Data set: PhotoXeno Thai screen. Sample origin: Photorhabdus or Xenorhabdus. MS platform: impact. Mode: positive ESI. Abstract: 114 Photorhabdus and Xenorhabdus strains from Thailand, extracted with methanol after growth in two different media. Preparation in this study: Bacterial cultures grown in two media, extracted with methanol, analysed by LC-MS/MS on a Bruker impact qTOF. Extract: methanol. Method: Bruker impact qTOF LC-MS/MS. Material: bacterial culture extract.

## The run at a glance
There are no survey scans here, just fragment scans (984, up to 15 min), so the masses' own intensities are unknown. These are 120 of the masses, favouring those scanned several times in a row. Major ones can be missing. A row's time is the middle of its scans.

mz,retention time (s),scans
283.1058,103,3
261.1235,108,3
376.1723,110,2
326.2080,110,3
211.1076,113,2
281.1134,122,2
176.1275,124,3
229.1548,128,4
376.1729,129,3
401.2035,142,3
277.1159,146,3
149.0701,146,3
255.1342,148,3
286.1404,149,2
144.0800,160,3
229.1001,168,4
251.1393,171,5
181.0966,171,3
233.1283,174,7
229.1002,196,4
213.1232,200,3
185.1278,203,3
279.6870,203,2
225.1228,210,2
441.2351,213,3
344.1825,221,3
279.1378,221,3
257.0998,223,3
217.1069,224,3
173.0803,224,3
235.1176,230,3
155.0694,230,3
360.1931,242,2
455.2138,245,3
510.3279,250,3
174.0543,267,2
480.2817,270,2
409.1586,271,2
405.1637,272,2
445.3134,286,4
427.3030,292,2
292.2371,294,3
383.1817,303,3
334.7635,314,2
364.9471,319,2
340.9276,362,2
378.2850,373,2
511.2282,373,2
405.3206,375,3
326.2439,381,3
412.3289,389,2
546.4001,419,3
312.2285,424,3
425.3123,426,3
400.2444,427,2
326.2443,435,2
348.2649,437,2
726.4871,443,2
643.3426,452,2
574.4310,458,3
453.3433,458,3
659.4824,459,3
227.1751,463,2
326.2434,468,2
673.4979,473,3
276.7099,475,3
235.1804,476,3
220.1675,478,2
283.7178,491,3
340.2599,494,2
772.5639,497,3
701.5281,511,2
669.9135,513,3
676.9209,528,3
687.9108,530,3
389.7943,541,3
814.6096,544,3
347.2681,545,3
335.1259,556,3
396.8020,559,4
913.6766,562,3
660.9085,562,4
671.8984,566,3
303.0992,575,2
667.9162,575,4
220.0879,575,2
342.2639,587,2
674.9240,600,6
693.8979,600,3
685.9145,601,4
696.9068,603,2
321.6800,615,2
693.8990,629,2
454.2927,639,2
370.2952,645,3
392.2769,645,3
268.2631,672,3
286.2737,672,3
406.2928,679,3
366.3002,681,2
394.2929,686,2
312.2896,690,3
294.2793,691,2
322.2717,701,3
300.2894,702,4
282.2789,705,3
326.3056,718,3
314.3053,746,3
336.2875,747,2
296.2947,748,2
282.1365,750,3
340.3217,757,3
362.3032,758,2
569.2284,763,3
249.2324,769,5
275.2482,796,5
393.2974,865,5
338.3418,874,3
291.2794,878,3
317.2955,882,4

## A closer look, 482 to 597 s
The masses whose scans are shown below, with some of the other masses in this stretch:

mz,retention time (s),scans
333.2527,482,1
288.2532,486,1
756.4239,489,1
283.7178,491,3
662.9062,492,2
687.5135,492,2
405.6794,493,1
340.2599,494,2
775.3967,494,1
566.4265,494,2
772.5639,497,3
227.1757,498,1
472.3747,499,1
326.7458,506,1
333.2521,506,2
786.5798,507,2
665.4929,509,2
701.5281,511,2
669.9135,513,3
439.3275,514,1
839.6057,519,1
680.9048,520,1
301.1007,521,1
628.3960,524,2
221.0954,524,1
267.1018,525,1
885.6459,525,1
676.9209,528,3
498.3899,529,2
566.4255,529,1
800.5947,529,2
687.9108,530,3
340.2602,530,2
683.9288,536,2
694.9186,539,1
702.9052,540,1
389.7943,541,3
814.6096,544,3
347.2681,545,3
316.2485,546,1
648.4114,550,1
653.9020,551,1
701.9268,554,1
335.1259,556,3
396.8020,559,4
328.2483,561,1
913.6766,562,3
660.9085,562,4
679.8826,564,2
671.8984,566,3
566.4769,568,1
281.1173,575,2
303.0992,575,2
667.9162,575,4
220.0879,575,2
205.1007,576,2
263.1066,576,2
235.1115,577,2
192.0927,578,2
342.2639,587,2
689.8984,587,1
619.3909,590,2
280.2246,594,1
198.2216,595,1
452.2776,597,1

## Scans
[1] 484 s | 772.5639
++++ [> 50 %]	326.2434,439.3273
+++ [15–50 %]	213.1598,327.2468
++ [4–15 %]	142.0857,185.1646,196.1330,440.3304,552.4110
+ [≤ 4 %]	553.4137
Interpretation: C42H74N7O6+; most likely C42H73N7O6 as [M+H]+. No structure assigned. Estimated probability 0.95. Class: Carboxylic acids and derivatives.
Chance of each structure for C42H73N7O6 [M+H]+:
  Rhabdopeptide O, CNC(C(=O)NC(C(=O)N(C)C(C(=O)N(C)C(C(=O)NC(C(=O)N(C)C(C(=O)NCCc1ccccc1)C(C)C)C(C)C)C(C)C)C(C)C)C(C)C)C(C)C 12%
  CNC(C(=O)NC(C(=O)N(C)C(C(=O)N(C)C(C(=O)N(C)C(C(=O)NC(C(=O)NCCc1ccccc1)C(C)C)C(C)C)C(C)C)C(C)C)C(C)C)C(C)C (in silico) 6%
  not listed 82%
Peak assignments:
  m/z 142.0857 C7H12NO2+
  m/z 185.1646 C10H21N2O+
  m/z 196.1330 C11H18NO2+
  m/z 213.1598 C11H21N2O2+

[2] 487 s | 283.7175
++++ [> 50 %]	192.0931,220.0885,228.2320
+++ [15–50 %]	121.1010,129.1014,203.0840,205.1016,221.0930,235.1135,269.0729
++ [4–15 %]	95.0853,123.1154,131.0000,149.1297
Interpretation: Formula: undetermined. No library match.

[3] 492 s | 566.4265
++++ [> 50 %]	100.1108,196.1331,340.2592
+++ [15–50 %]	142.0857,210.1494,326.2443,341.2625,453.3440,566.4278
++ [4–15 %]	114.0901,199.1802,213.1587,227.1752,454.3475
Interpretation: Tentative composition C30H56N5O5+. Estimated probability 0.56.
Peak assignments:
  m/z 100.1108 C6H14N+
  m/z 114.0901 C6H12NO+
  m/z 142.0857 C7H12NO2+
  m/z 196.1331 C11H18NO2+
  m/z 199.1802 C11H23N2O+
  m/z 210.1494 C12H20NO2+
  m/z 213.1587 C11H21N2O2+
  m/z 227.1752 C12H23N2O2+
  m/z 326.2443 C17H32N3O3+
  m/z 340.2592 C18H34N3O3+
  m/z 566.4278 precursor

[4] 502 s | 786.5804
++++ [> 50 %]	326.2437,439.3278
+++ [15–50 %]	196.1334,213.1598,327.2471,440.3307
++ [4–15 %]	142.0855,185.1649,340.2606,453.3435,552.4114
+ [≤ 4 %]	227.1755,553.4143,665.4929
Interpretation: Tentatively CNC(C(=O)NC(C(=O)N(C)C(C(=O)N(C)C(C(=O)N(C)C(C(=O)N(C)C(C(=O)NCCc1ccccc1)C(C)C)C(C)C)C(C)C)C(C)C)C(C)C)C(C)C or a related isomer (C43H75N7O6, [M+H]+). Estimated probability 0.51. Class: Carboxylic acids and derivatives.
Chance of each structure for C43H75N7O6 [M+H]+:
  CNC(C(=O)NC(C(=O)N(C)C(C(=O)N(C)C(C(=O)N(C)C(C(=O)N(C)C(C(=O)NCCc1ccccc1)C(C)C)C(C)C)C(C)C)C(C)C)C(C)C)C(C)C 33%
  CC(C)C(N)C(=O)N(C)C(C(=O)N(C)C(C(=O)N(C)C(C(=O)N(C)C(C(=O)N(C)C(C(=O)NCCc1ccccc1)C(C)C)C(C)C)C(C)C)C(C)C)C(C)C (in silico) 4%
  not listed 63%
Peak assignments:
  m/z 142.0855 C7H12NO2+
  m/z 185.1649 C10H21N2O+
  m/z 196.1334 C11H18NO2+
  m/z 213.1598 C11H21N2O2+

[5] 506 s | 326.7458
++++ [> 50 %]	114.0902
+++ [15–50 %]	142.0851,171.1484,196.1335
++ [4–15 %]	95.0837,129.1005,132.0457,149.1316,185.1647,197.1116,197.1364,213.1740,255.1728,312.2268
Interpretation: Formula: undetermined. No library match.

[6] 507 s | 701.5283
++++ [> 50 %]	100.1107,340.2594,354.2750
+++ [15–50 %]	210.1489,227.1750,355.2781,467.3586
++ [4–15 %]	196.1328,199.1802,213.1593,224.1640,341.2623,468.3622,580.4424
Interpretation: Likely Rhabdopeptide 700.5, CNC(C(=O)N(C)C(CC(C)C)C(=O)N(C)C(C(=O)N(C)C(C(=O)N(C)C(C(=O)NCCc1ccccc1)C(C)C)C(C)C)C(C)C)C(C)C or a close isomer (C39H68N6O5, [M+H]+). Estimated probability 0.78. Class: Carboxylic acids and derivatives.
Peak assignments:
  m/z 100.1107 C6H14N+
  m/z 196.1328 C11H18NO2+
  m/z 199.1802 C11H23N2O+
  m/z 210.1489 C12H20NO2+
  m/z 213.1593 C11H21N2O2+
  m/z 224.1640 C13H22NO2+
  m/z 227.1750 C12H23N2O2+

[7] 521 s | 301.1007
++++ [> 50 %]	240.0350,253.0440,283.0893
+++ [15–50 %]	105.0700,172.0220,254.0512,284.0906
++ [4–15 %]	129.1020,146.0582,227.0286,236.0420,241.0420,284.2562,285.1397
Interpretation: Tentative composition C16H17N2O2S+. A better scan would help confirm this. Estimated probability 0.66.
Peak assignments:
  m/z 105.0700 C8H9+
  m/z 146.0582 C9H8NO+
  m/z 172.0220 C10H6NS+
  m/z 227.0286 C12H7N2OS+ (loss of C4H10O)
  m/z 241.0420 C13H9N2OS+ (loss of C3H8O)
  m/z 253.0440 C14H9N2OS+
  m/z 283.0893 C16H15N2OS+ (loss of H2O)

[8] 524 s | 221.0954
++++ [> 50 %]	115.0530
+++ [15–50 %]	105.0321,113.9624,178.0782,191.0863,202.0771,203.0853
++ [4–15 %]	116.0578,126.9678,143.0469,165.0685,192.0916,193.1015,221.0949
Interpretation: The ion is C16H13O+. Estimated probability 0.98.
Peak assignments:
  m/z 105.0321 C7H5O+
  m/z 115.0530 C9H7+
  m/z 143.0469 C10H7O+ (loss of C6H6)
  m/z 165.0685 C13H9+ (loss of C3H4O)
  m/z 191.0863 C15H11+ (loss of CH2O)
  m/z 193.1015 C15H13+ (loss of CO)
  m/z 203.0853 C16H11+ (loss of H2O)
  m/z 221.0949 precursor

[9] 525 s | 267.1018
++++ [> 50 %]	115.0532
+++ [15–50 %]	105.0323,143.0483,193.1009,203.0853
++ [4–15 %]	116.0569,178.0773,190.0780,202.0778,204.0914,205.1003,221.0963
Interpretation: The ion is C17H15O3+. Estimated probability 0.98.
Peak assignments:
  m/z 105.0323 C7H5O+
  m/z 115.0532 C9H7+
  m/z 143.0483 C10H7O+
  m/z 193.1009 C15H13+ (loss of C2H2O3)
  m/z 203.0853 C16H11+ (loss of CH2O2 + H2O)
  m/z 205.1003 C16H13+ (loss of CH2O3)
  m/z 221.0963 C16H13O+ (loss of CH2O2)

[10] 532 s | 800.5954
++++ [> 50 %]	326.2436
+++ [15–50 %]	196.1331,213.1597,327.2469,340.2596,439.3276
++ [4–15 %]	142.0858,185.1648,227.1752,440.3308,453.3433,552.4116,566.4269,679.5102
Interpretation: C44H78N7O6+; most likely C44H77N7O6 as [M+H]+. No structure assigned. Estimated probability 0.78. Class: Carboxylic acids and derivatives.
Chance of each structure for C44H77N7O6 [M+H]+:
  CNC(C(=O)NC(C(=O)N(C)C(C(=O)N(C)C(C(=O)N(C)C(C(=O)N(C)C(CC(C)C)C(=O)NCCc1ccccc1)C(C)C)C(C)C)C(C)C)C(C)C)C(C)C (in silico) 12%
  Rhabdopeptide 5, CNC(CC(C)C)C(=O)N(C)C(C(=O)NC(C(=O)N(C)C(C(=O)N(C)C(C(=O)N(C)C(C(=O)NCCc1ccccc1)C(C)C)C(C)C)C(C)C)C(C)C)C(C)C 6%
  not listed 82%
Peak assignments:
  m/z 142.0858 C7H12NO2+
  m/z 185.1648 C10H21N2O+
  m/z 196.1331 C11H18NO2+
  m/z 213.1597 C11H21N2O2+
  m/z 227.1752 C12H23N2O2+

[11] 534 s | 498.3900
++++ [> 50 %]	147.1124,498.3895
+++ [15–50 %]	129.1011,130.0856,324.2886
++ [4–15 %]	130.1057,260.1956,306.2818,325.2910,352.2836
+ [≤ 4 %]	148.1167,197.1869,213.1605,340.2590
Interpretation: C27H52N3O5+; most likely C27H51N3O5 as [M+H]+. No structure assigned. Estimated probability 0.79.
Peak assignments:
  m/z 130.0856 C6H12NO2+
  m/z 147.1124 C6H15N2O2+
  m/z 260.1956 C12H26N3O3+
  m/z 324.2886 C20H38NO2+
  m/z 352.2836 C21H38NO3+
  m/z 498.3895 precursor

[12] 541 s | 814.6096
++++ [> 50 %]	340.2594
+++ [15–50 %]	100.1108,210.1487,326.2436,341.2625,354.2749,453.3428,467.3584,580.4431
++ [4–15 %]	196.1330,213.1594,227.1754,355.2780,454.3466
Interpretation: Tentative composition C45H80N7O6+. Estimated probability 0.54.
Peak assignments:
  m/z 100.1108 C6H14N+
  m/z 196.1330 C11H18NO2+
  m/z 210.1487 C12H20NO2+
  m/z 213.1594 C11H21N2O2+

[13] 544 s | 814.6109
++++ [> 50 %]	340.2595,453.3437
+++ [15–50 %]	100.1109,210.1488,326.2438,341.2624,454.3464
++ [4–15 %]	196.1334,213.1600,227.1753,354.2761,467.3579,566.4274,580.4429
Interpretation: Tentative composition C45H80N7O6+. Estimated probability 0.51.
Peak assignments:
  m/z 100.1109 C6H14N+
  m/z 196.1334 C11H18NO2+
  m/z 210.1488 C12H20NO2+
  m/z 227.1753 C12H23N2O2+

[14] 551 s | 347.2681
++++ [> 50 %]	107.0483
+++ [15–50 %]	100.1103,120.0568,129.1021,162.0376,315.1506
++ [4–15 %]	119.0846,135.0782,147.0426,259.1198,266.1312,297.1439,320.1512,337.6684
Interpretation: Low-mass fragments fit 100.1103 C6H14N+. Formula candidates: C21H35N2O2+ 0.19. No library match.

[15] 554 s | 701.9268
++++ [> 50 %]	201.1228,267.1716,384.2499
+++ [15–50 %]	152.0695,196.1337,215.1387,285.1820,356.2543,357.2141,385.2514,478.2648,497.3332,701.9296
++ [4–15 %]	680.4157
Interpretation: Formula: undetermined. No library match.

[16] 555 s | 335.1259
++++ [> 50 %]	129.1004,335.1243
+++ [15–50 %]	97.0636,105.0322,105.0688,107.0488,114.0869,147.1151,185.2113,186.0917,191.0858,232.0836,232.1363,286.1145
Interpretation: Tentative composition C16H19N2O6+. A better scan would help confirm this.

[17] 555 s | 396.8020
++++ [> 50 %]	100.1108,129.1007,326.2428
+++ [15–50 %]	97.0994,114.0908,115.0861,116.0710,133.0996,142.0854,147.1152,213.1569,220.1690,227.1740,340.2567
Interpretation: Low-mass fragments fit 116.0710 C5H10NO2+, 115.0861 C5H11N2O+, 100.1108 C6H14N+, 97.0994 C7H13+. Formula: undetermined. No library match.

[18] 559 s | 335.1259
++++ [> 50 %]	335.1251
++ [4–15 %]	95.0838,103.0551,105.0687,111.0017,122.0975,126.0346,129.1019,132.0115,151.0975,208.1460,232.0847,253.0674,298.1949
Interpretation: Tentative composition C16H19N2O6+. A better scan would help confirm this. Estimated probability 0.69.
Chance of each structure for C16H18N2O6 [M+H]+:
  Succinimidyl 4-(N-maleimidomethyl)cyclohexane-1-carboxylate, O=C(ON1C(=O)CCC1=O)C1CCC(CN2C(=O)C=CC2=O)CC1 31%
  not listed 69%
Peak assignments:
  m/z 95.0838 C7H11+
  m/z 103.0551 C8H7+
  m/z 105.0687 C8H9+
  m/z 122.0975 C8H12N+
  m/z 253.0674 C12H13O6+ (loss of C4H6N2)
  m/z 335.1251 precursor

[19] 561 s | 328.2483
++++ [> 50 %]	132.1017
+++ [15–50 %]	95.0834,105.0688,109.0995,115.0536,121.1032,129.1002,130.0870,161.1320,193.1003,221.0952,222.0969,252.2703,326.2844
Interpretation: Tentative composition C18H34NO4+. A better scan would help confirm this. Estimated probability 0.77.
Peak assignments:
  m/z 95.0834 C7H11+
  m/z 105.0688 C8H9+
  m/z 109.0995 C8H13+
  m/z 115.0536 C9H7+
  m/z 130.0870 C6H12NO2+
  m/z 132.1017 C6H14NO2+
  m/z 161.1320 C12H17+

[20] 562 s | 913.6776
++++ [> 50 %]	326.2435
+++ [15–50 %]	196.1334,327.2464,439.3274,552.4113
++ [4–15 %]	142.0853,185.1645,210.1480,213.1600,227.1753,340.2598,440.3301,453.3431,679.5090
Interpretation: C50H89N8O7+; most likely C50H88N8O7 as [M+H]+. No structure assigned. A better scan would help confirm this. Estimated probability 0.71.
Chance of each structure for C50H88N8O7 [M+H]+:
  CC(C)C(NC(=O)C(C(C)C)N(C)C)C(=O)N(C)C(C(=O)N(C)C(C(=O)N(C)C(C(=O)N(C)C(C(=O)N(C)C(C(=O)NCCc1ccccc1)C(C)C)C(C)C)C(C)C)C(C)C)C(C)C (in silico) 8%
  CNC(CC(C)C)C(=O)N(C)C(C(=O)NC(C(=O)N(C)C(C(=O)N(C)C(C(=O)N(C)C(C(=O)N(C)C(C(=O)NCCc1ccccc1)C(C)C)C(C)C)C(C)C)C(C)C)C(C)C)C(C)C 4%
  not listed 88%
Peak assignments:
  m/z 142.0853 C7H12NO2+
  m/z 185.1645 C10H21N2O+
  m/z 196.1334 C11H18NO2+
  m/z 210.1480 C12H20NO2+
  m/z 227.1753 C12H23N2O2+

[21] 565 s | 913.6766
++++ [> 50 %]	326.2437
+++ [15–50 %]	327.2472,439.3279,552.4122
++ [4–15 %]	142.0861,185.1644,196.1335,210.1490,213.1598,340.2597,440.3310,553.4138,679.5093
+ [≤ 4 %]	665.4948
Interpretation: Tentative composition C50H89N8O7+. A better scan would help confirm this. Estimated probability 0.73.
Chance of each structure for C50H88N8O7 [M+H]+:
  CC(C)C(NC(=O)C(C(C)C)N(C)C)C(=O)N(C)C(C(=O)N(C)C(C(=O)N(C)C(C(=O)N(C)C(C(=O)N(C)C(C(=O)NCCc1ccccc1)C(C)C)C(C)C)C(C)C)C(C)C)C(C)C (in silico) 8%
  CNC(CC(C)C)C(=O)N(C)C(C(=O)NC(C(=O)N(C)C(C(=O)N(C)C(C(=O)N(C)C(C(=O)N(C)C(C(=O)NCCc1ccccc1)C(C)C)C(C)C)C(C)C)C(C)C)C(C)C)C(C)C 4%
  not listed 88%
Peak assignments:
  m/z 142.0861 C7H12NO2+
  m/z 185.1644 C10H21N2O+
  m/z 196.1335 C11H18NO2+
  m/z 210.1490 C12H20NO2+
  m/z 213.1598 C11H21N2O2+

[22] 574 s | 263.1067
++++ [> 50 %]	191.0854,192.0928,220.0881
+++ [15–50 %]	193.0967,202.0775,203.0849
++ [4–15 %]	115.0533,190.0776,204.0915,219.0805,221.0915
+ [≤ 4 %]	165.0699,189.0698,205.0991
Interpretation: Probably not a sample metabolite as such: calcium adduct ion, CaC11H24O2Cl+. Estimated probability 0.54.

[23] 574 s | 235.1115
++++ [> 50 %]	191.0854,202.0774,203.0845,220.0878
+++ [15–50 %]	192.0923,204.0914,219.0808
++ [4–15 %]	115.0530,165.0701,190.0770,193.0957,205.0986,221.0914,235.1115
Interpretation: The ion is C17H15O+. Estimated probability 1.00.
Peak assignments:
  m/z 115.0530 C9H7+
  m/z 165.0701 C13H9+ (loss of C4H6O)
  m/z 191.0854 C15H11+ (loss of C2H4O)
  m/z 203.0845 C16H11+ (loss of CH4O)
  m/z 205.0986 C16H13+ (loss of CH2O)
  m/z 219.0808 C16H11O+ (loss of CH4)
  m/z 235.1115 precursor

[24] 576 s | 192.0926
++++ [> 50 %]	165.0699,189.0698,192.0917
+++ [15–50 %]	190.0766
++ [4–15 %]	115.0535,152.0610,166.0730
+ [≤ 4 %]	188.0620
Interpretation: Formula candidates: C10H11FN3+ 0.52. The first would be C10H10FN3 as [M+H]+. If C10H11FN3+: fragments: 152.0610 C7H7FN3+, 115.0535 C9H7+. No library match.

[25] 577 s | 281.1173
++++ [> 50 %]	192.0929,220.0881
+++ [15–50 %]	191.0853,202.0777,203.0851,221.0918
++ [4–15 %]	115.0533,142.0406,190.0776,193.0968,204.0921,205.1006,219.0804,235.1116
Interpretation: Putatively xenofuranone (C18H16O3, [M+H]+): COC1=C(c2ccccc2)C(Cc2ccccc2)OC1=O. Class: Dihydrofurans.
Peak assignments:
  m/z 115.0533 C9H7+
  m/z 191.0853 C15H11+ (loss of C3H6O3)
  m/z 203.0851 C16H11+ (loss of C2H6O3)
  m/z 205.1006 C16H13+ (loss of C2H4O3)
  m/z 219.0804 C16H11O+ (loss of C2H6O2)
  m/z 235.1116 C17H15O+ (loss of CH2O2)

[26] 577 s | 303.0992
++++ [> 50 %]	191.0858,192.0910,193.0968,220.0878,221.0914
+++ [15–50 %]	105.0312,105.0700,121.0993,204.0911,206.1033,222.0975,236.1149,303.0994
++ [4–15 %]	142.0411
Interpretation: Comes out with scan 25, and together they fit one molecule, C18H16O3, as [M+H]+ there and [M+Na]+ here. So this ion is probably C18H16NaO3+.
Peak assignments:
  m/z 105.0700 C8H9+
  m/z 191.0858 C15H11+
  m/z 221.0914 C14H14NaO+ (loss of C4H2O2)
  m/z 303.0994 precursor

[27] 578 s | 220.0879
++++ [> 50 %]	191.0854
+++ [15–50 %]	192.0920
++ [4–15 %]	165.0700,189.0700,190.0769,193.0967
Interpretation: Losses from the precursor: CO to 192.0920, CH2O to 190.0769. Formula: undetermined. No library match.

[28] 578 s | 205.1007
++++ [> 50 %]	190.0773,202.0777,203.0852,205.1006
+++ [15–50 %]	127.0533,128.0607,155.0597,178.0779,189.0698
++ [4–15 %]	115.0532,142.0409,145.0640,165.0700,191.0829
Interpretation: Tentative composition C16H13+.

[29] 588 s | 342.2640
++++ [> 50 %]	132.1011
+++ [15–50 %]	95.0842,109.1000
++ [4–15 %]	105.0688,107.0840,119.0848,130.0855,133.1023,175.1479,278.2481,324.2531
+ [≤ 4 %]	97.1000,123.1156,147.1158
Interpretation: Tentative composition C19H36NO4+. Estimated probability 0.75.
Peak assignments:
  m/z 95.0842 C7H11+
  m/z 105.0688 C8H9+
  m/z 107.0840 C8H11+
  m/z 109.1000 C8H13+
  m/z 119.0848 C9H11+
  m/z 130.0855 C6H12NO2+
  m/z 132.1011 C6H14NO2+
  m/z 175.1479 C13H19+
  m/z 278.2481 C18H32NO+ (loss of CH2O2 + H2O)
  m/z 324.2531 C19H34NO3+ (loss of H2O)

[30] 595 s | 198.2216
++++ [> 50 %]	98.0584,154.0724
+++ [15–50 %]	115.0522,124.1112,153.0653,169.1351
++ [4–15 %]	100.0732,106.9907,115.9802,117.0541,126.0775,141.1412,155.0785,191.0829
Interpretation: Tentative composition C13H28N+. May be an in-source fragment. Much of the strong signal is not assigned to this ion.

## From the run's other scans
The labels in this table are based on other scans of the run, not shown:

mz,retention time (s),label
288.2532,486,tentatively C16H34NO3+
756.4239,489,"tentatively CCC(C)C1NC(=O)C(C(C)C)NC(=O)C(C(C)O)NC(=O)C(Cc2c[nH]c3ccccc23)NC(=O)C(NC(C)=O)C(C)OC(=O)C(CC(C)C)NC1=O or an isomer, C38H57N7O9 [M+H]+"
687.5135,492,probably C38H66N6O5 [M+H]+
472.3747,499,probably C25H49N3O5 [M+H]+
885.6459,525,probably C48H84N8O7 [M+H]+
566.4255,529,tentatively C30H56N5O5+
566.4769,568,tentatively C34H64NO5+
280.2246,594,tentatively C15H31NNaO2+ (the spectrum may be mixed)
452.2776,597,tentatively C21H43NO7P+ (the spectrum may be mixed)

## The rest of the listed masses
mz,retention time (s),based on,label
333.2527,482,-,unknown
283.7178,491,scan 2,unknown
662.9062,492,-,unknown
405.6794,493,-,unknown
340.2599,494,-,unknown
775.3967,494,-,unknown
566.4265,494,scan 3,tentatively C30H56N5O5+
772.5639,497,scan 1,probably C42H73N7O6 [M+H]+
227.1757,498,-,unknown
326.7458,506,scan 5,unknown
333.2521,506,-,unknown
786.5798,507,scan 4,"tentatively CNC(C(=O)NC(C(=O)N(C)C(C(=O)N(C)C(C(=O)N(C)C(C(=O)N(C)C(C(=O)NCCc1ccccc1)C(C)C)C(C)C)C(C)C)C(C)C)C(C)C)C(C)C or an isomer, C43H75N7O6 [M+H]+"
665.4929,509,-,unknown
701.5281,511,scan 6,"likely Rhabdopeptide 700.5 or an isomer, C39H68N6O5 [M+H]+"
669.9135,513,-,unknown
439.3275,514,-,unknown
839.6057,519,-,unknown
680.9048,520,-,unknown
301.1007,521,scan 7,tentatively C16H17N2O2S+
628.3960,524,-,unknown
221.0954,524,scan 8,C16H13O+
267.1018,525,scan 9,C17H15O3+
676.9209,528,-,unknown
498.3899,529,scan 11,probably C27H51N3O5 [M+H]+
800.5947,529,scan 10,probably C44H77N7O6 [M+H]+
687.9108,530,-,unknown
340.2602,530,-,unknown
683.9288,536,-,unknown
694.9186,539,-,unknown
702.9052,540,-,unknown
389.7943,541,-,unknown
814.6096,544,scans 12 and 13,tentatively C45H80N7O6+
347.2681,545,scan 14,unknown
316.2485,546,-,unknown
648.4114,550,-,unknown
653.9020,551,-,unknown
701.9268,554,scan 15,unknown
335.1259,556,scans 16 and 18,tentatively C16H19N2O6+
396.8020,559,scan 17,unknown
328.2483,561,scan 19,tentatively C18H34NO4+
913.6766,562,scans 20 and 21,probably C50H88N8O7 [M+H]+
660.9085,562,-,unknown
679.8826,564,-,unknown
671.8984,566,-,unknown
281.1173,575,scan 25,"putatively xenofuranone, C18H16O3 [M+H]+"
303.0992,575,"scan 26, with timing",probably [M+Na]+ of the molecule that gives 281.1173 (putatively xenofuranone)
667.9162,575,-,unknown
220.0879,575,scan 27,unknown
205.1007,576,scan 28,tentatively C16H13+
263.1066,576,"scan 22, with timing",probably [M+H-H2O]+ of the molecule that gives 281.1173 (putatively xenofuranone)
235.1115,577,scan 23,C17H15O+
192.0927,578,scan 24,unknown
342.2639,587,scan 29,tentatively C19H36NO4+
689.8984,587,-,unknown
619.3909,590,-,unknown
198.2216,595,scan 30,tentatively C13H28N+ (the spectrum may be mixed)

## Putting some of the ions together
- At 575 s, 3 masses probably come from one molecule, putatively xenofuranone (C18H16O3): 281.1173 [M+H]+, 303.0992 [M+Na]+ and 263.1066 [M+H-H2O]+.